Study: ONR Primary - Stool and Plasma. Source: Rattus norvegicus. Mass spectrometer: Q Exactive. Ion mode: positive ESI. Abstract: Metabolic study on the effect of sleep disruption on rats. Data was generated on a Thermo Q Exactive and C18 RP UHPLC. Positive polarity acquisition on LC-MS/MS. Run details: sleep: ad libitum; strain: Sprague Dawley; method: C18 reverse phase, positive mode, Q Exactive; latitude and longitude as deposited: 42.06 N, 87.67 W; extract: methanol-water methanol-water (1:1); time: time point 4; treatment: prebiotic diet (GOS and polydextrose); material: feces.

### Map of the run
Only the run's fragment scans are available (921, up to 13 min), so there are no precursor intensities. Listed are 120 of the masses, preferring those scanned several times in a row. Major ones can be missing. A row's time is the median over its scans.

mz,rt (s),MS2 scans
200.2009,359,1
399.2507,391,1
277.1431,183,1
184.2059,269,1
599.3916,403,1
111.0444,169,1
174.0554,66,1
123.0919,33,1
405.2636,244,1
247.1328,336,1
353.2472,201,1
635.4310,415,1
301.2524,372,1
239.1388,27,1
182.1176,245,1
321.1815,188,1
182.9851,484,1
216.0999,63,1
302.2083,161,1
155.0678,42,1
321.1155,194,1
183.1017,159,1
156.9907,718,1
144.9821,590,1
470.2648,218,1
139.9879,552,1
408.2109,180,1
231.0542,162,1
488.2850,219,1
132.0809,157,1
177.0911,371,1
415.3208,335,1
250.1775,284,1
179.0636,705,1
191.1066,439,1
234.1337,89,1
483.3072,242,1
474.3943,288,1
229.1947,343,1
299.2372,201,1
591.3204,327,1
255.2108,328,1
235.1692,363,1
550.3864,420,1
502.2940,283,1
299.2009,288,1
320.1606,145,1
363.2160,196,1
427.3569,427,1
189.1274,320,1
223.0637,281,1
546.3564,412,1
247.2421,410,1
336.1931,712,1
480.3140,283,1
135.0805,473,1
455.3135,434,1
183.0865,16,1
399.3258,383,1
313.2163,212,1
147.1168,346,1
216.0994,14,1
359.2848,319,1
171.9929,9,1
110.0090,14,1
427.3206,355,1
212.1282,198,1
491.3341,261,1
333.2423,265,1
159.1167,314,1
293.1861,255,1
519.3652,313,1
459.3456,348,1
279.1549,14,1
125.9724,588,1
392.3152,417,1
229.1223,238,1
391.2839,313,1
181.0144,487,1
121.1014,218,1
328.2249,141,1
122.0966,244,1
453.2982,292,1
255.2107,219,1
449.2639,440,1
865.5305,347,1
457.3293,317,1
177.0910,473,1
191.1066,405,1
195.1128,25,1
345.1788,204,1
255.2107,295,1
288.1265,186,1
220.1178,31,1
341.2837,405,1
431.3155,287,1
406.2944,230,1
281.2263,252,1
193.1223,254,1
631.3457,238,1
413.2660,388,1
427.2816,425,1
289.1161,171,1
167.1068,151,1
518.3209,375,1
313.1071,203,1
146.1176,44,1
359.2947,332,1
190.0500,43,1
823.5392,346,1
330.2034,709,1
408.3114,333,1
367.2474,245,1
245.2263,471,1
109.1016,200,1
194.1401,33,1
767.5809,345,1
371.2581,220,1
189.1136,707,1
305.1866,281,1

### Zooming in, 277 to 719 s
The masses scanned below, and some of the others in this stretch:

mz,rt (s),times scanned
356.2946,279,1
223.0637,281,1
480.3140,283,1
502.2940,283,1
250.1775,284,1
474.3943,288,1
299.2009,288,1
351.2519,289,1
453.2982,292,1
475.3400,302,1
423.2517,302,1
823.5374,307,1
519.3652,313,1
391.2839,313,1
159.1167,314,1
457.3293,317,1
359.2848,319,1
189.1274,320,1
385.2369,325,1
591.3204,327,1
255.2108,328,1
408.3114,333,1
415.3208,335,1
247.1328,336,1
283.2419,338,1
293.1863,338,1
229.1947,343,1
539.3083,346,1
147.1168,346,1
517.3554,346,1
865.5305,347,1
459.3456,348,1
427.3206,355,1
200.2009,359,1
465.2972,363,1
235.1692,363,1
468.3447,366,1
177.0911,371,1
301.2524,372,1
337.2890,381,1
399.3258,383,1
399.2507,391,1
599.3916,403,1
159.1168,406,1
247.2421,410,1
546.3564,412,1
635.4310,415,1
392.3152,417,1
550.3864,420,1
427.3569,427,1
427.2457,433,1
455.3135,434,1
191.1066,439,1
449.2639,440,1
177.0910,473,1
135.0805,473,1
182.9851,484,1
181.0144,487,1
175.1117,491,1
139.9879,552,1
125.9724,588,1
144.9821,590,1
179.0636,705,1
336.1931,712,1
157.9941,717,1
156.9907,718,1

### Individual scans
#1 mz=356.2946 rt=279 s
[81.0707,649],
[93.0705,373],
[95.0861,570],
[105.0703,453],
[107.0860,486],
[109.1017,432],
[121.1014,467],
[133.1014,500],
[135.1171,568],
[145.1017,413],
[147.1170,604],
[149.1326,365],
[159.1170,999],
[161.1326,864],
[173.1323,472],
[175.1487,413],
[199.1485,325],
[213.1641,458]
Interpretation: C24H38NO+; most likely C24H41NO3 as [M+H-2H2O]+. No structure assigned. Class: Steroids and steroid derivatives.
Annotated peaks: 213.1641 C16H21+; 199.1485 C15H19+; 175.1487 C13H19+; 173.1323 C13H17+; 161.1326 C12H17+; 159.1170 C12H15+; 149.1326 C11H17+; 147.1170 C11H15+; 145.1017 C11H13+; 135.1171 C10H15+; 133.1014 C10H13+; 121.1014 C9H13+; 109.1017 C8H13+; 107.0860 C8H11+; 105.0703 C8H9+; 95.0861 C7H11+; 93.0705 C7H9+; 81.0707 C6H9+
Chance of each structure: 8% CC(CCC(N)=O)C1CCC2C3CC(O)C4CC(O)CCC4(C)C3CCC12C as [M+H-2H2O]+ (in silico); 4% CC(CCC(N)=O)C1CCC2C3C(O)CC4CC(O)CCC4(C)C3CCC12C as [M+H-2H2O]+; 3% CC(CCC(N)=O)C1CCC2C3CC=C4CC(O)CCC4(C)C3CCC12C as [M+H-H2O]+; 85% none of these

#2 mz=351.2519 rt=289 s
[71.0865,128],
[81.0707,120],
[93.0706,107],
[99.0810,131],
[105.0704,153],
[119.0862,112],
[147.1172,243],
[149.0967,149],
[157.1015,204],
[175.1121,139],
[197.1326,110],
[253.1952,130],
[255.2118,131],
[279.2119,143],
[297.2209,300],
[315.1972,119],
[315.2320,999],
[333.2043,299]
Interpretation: Best ion formula, uncertain: C21H35O4+. A better scan would help confirm this.
Annotated peaks: 315.2320 C21H31O2+ (loss of 2 H2O); 279.2119 C21H27+; 255.2118 C19H27+; 253.1952 C19H25+; 175.1121 C12H15O+; 157.1015 C12H13+; 149.0967 C10H13O+; 147.1172 C11H15+; 119.0862 C9H11+; 105.0704 C8H9+; 99.0810 C6H11O+; 93.0706 C7H9+; 81.0707 C6H9+; 71.0865 C5H11+
Chance of each structure for C21H34O4 [M+H]+: 15% Pregnanetriolone, CC(O)C1(O)CCC2C3CCC4CC(O)CCC4(C)C3C(=O)CC21C; 14% Tetrahydrocorticosterone, CC12CC(O)C3C(CCC4CC(O)CCC43C)C1CCC2C(=O)CO; 3% CC(O)C1C(O)CC2C3CCC4CC(O)CCC4(C)C3C(=O)CC21C; 68% none of these

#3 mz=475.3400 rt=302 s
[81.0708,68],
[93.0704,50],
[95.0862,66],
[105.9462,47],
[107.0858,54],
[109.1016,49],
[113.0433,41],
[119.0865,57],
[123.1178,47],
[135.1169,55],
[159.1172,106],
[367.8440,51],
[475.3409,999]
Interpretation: Best ion formula, uncertain: C29H47O5+. A better scan would help confirm this.
Annotated peaks: 475.3409 C29H47O5+ (precursor); 159.1172 C12H15+; 135.1169 C10H15+; 123.1178 C9H15+; 119.0865 C9H11+; 109.1016 C8H13+; 107.0858 C8H11+; 95.0862 C7H11+; 93.0704 C7H9+; 81.0708 C6H9+

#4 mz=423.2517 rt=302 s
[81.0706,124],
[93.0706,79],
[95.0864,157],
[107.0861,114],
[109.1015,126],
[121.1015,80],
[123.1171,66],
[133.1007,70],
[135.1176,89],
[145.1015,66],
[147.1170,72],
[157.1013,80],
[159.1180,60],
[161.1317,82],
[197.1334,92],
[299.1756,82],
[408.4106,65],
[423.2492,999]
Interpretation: Best ion formula, uncertain: C25H36NaO4+. This ion alone may not settle the call.
Annotated peaks: 423.2492 C25H36NaO4+ (precursor); 197.1334 C15H17+; 159.1180 C12H15+; 157.1013 C12H13+; 147.1170 C11H15+; 145.1015 C11H13+; 135.1176 C10H15+; 133.1007 C10H13+; 123.1171 C9H15+; 121.1015 C9H13+; 109.1015 C8H13+; 107.0861 C8H11+; 95.0864 C7H11+; 93.0706 C7H9+; 81.0706 C6H9+

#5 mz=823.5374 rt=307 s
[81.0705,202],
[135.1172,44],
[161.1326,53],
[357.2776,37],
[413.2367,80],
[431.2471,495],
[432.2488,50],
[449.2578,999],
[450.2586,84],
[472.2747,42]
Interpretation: Small ions: 161.1326 C12H17+, 81.0705 C6H9+.

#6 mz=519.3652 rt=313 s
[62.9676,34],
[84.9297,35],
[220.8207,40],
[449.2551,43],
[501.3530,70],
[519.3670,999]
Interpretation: Best ion formula, uncertain: C29H52NaO6+. A better scan would help confirm this.

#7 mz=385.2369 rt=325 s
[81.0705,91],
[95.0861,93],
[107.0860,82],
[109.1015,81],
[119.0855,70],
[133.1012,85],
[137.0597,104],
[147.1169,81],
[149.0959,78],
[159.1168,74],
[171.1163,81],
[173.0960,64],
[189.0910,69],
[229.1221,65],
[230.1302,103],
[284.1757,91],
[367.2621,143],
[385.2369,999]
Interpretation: Composition C24H33O4+; not identified further.
Annotated peaks: 385.2369 C24H33O4+ (precursor); 230.1302 C15H18O2+•; 229.1221 C15H17O2+; 189.0910 C12H13O2+; 173.0960 C12H13O+; 159.1168 C12H15+; 149.0959 C10H13O+; 147.1169 C11H15+; 137.0597 C8H9O2+; 133.1012 C10H13+; 119.0855 C9H11+; 109.1015 C8H13+; 107.0860 C8H11+; 95.0861 C7H11+; 81.0705 C6H9+

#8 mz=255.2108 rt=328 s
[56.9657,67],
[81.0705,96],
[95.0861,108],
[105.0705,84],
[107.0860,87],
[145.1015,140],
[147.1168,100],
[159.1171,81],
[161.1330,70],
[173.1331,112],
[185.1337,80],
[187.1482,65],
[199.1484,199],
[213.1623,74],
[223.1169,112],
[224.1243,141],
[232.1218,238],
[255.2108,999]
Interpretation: Best ion formula, uncertain: C19H27+.
Annotated peaks: 255.2108 C19H27+ (precursor); 199.1484 C15H19+ (loss of C4H8); 187.1482 C14H19+ (loss of C5H8); 185.1337 C14H17+ (loss of C5H10); 173.1331 C13H17+ (loss of C6H10); 161.1330 C12H17+ (loss of C7H10); 159.1171 C12H15+ (loss of C7H12); 147.1168 C11H15+; 145.1015 C11H13+; 107.0860 C8H11+; 105.0705 C8H9+; 95.0861 C7H11+; 81.0705 C6H9+

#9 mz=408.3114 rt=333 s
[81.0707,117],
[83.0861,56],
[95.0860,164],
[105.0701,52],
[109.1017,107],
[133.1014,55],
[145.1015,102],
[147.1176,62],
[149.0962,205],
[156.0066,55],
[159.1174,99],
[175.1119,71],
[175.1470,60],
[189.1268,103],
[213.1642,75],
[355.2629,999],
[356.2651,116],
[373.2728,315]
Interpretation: Composition C24H42NO4+; not identified further.

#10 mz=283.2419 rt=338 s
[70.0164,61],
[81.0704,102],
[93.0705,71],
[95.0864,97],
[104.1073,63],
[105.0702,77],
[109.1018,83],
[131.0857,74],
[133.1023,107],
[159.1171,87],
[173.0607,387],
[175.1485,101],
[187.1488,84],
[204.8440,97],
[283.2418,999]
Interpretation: Composition C21H31+; not identified further.
Annotated peaks: 283.2418 C21H31+ (precursor); 187.1488 C14H19+ (loss of C7H12); 175.1485 C13H19+; 159.1171 C12H15+; 133.1023 C10H13+; 131.0857 C10H11+; 109.1018 C8H13+; 105.0702 C8H9+; 95.0864 C7H11+; 93.0705 C7H9+; 81.0704 C6H9+
Chance of each structure: 22% Allylestrenol, C=CCC1(O)CCC2C3CCC4=CCCCC4C3CCC21C as [M+H-H2O]+; 4% C=CC1(C)CCCC2(C)c3ccc(C(C)C)cc3CCC12 as [M+H]+; 4% C=C1C(C)C2CCC(C)C3=C2C(C(=C)CC3)C1C=C(C)C as [M+H]+; 70% none of these

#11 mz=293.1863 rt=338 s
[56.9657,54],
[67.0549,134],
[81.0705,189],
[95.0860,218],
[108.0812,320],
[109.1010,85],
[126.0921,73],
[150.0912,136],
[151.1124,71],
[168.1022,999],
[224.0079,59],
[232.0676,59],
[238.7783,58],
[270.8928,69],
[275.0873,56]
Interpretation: Best ion formula, uncertain: C19H26NaO+. This ion alone may not settle the call. Some main peaks are unassigned, so the spectrum may be mixed.

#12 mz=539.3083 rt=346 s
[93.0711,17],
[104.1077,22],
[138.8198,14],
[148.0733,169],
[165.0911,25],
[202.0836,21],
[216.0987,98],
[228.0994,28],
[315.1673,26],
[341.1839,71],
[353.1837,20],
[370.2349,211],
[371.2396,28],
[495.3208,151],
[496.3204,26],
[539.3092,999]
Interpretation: C29H44N2NaO6+; most likely C29H44N2O6 as [M+Na]+. No structure assigned.
Annotated peaks: 539.3092 C29H44N2NaO6+ (precursor); 495.3208 C28H44N2NaO4+ (loss of CO2); 370.2349 C20H34O6+•; 353.1837 C19H26N2NaO3+; 341.1839 C18H26N2NaO3+; 228.0994 C12H15NNaO2+; 202.0836 C10H13NNaO2+; 165.0911 C10H13O2+; 148.0733 C7H11NNaO+; 104.1077 C5H14NO+; 93.0711 C7H9+

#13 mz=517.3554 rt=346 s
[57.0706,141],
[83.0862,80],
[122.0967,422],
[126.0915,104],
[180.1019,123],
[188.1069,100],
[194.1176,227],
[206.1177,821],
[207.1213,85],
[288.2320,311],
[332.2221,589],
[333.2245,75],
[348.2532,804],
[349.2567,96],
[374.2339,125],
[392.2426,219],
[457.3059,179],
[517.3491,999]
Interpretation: Small ions: 126.0915 C7H12NO+, 122.0967 C8H12N+, 83.0862 C6H11+.

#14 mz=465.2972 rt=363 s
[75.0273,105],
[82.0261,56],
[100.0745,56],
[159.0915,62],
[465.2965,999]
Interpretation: Best ion formula, uncertain: C28H42NaO4+. This ion alone may not settle the call.

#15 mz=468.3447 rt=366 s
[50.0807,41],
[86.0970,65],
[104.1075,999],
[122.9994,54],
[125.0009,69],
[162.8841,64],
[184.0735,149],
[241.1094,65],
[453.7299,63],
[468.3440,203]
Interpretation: Probably LPC O-15:0, C23H50NO6P, as [M+H]+.
Annotated peaks: 468.3440 C23H51NO6P+ (precursor); 184.0735 C5H15NO4P+; 125.0009 C2H6O4P+; 104.1075 C5H14NO+; 86.0970 C5H12N+

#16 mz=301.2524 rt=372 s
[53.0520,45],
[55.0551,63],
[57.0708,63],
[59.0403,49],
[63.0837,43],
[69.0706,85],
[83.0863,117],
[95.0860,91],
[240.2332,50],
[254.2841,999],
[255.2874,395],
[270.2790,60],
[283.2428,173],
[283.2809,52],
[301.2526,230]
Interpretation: Composition C21H33O+; not identified further. A better scan would help confirm this. Some main peaks are unassigned, so the spectrum may be mixed.

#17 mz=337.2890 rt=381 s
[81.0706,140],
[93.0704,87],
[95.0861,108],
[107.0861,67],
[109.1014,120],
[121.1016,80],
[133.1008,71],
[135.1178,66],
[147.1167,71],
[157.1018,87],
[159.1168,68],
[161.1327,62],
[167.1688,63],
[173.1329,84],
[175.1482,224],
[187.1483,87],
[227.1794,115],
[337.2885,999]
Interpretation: Best ion formula, uncertain: C25H37+.
Annotated peaks: 337.2885 C25H37+ (precursor); 227.1794 C17H23+; 187.1483 C14H19+; 175.1482 C13H19+; 173.1329 C13H17+; 161.1327 C12H17+; 159.1168 C12H15+; 157.1018 C12H13+; 147.1167 C11H15+; 135.1178 C10H15+; 133.1008 C10H13+; 121.1016 C9H13+; 109.1014 C8H13+; 107.0861 C8H11+; 95.0861 C7H11+; 93.0704 C7H9+; 81.0706 C6H9+

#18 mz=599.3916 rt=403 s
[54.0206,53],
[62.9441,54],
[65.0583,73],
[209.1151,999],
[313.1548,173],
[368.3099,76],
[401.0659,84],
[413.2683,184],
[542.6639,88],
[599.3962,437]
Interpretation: Best ion formula, uncertain: C34H56NaO7+.
Annotated peaks: 599.3962 C34H56NaO7+ (precursor); 413.2683 C24H38NaO4+; 209.1151 C10H18NaO3+

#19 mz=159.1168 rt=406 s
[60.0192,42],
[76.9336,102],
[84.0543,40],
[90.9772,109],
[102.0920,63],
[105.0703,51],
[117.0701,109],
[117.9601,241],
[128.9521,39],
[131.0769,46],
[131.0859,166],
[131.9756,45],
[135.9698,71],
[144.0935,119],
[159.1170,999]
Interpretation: Composition C12H15+; not identified further. A better scan would help confirm this.

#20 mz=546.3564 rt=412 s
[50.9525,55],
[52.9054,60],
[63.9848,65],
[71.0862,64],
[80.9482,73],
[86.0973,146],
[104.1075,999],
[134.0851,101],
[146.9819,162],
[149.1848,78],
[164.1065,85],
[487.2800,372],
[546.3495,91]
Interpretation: Small ions: 104.1075 C5H14NO+, 71.0862 C5H11+. Possible markers: 104.1075 (choline).

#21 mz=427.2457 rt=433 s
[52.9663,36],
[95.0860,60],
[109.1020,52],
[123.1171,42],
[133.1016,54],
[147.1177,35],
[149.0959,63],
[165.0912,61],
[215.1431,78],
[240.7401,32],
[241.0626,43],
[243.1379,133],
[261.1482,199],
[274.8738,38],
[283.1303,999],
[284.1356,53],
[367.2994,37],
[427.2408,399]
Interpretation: Best ion formula, uncertain: C24H36NaO5+.
Annotated peaks: 283.1303 C16H20NaO3+; 243.1379 C16H19O2+; 215.1431 C15H19O+; 165.0912 C10H13O2+; 149.0959 C10H13O+; 133.1016 C10H13+; 123.1171 C9H15+; 109.1020 C8H13+; 95.0860 C7H11+

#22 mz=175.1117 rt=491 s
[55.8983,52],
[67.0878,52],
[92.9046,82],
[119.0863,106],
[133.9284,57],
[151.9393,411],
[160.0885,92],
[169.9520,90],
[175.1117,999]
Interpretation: Best ion formula, uncertain: C12H15O+. This spectrum alone may not be enough to confirm it.

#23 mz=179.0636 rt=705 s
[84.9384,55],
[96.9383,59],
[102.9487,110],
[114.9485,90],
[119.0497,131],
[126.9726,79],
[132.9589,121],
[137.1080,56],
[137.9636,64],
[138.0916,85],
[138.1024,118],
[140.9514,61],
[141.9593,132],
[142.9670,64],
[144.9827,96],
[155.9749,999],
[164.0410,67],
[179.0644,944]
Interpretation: No confident match or formula.

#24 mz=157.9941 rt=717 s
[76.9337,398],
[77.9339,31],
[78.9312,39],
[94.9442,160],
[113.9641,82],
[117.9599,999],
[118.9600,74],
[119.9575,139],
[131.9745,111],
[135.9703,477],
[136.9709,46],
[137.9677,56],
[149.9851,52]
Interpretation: Reads as inorganic or metal-containing ion.

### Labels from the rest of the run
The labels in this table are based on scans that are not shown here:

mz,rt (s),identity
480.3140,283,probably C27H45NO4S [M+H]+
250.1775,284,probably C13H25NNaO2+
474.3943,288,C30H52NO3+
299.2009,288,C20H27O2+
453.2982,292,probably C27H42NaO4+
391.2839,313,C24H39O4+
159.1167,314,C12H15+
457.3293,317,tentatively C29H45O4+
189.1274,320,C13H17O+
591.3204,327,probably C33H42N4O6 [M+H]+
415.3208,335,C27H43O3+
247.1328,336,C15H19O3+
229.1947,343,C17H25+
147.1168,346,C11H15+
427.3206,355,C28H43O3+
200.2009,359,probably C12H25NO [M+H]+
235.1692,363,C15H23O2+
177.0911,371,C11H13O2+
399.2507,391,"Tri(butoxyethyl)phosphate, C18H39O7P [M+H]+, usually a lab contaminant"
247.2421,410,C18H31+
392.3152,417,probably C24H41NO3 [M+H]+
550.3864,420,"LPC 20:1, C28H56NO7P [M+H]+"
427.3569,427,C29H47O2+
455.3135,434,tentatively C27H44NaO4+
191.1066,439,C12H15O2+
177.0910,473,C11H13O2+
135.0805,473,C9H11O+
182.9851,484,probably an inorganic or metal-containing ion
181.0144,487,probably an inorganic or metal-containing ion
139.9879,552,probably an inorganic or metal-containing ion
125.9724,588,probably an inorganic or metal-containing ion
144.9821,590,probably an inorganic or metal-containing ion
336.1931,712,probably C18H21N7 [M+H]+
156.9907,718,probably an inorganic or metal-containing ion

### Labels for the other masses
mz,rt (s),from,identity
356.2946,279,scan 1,probably C24H41NO3 [M+H-2H2O]+
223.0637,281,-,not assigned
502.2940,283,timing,probably [M+Na]+ of the molecule that gives 480.3140 (C27H45NO4S)
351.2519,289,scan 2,tentatively C21H35O4+
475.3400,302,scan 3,tentatively C29H47O5+
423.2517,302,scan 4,tentatively C25H36NaO4+
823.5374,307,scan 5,not assigned
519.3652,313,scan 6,tentatively C29H52NaO6+
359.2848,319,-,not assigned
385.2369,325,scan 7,C24H33O4+
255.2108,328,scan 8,tentatively C19H27+
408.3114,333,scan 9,probably C24H42NO4+
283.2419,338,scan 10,C21H31+
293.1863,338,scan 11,tentatively C19H26NaO+ (the spectrum may be mixed)
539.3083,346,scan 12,probably C29H44N2O6 [M+Na]+
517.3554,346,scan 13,not assigned
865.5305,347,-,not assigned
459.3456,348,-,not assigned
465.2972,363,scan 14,tentatively C28H42NaO4+
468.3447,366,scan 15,"likely LPC O-15:0, C23H50NO6P [M+H]+"
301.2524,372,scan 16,probably C21H33O+ (the spectrum may be mixed)
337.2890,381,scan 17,tentatively C25H37+
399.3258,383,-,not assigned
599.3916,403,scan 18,tentatively C34H56NaO7+
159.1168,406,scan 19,probably C12H15+
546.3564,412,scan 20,not assigned
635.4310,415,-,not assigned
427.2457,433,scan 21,tentatively C24H36NaO5+
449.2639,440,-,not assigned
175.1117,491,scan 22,tentatively C12H15O+
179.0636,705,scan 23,not assigned
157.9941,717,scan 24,probably an inorganic or metal-containing ion

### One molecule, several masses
- At 283 s, 2 masses probably come from one molecule, C27H45NO4S: 480.3140 [M+H]+ and 502.2940 [M+Na]+.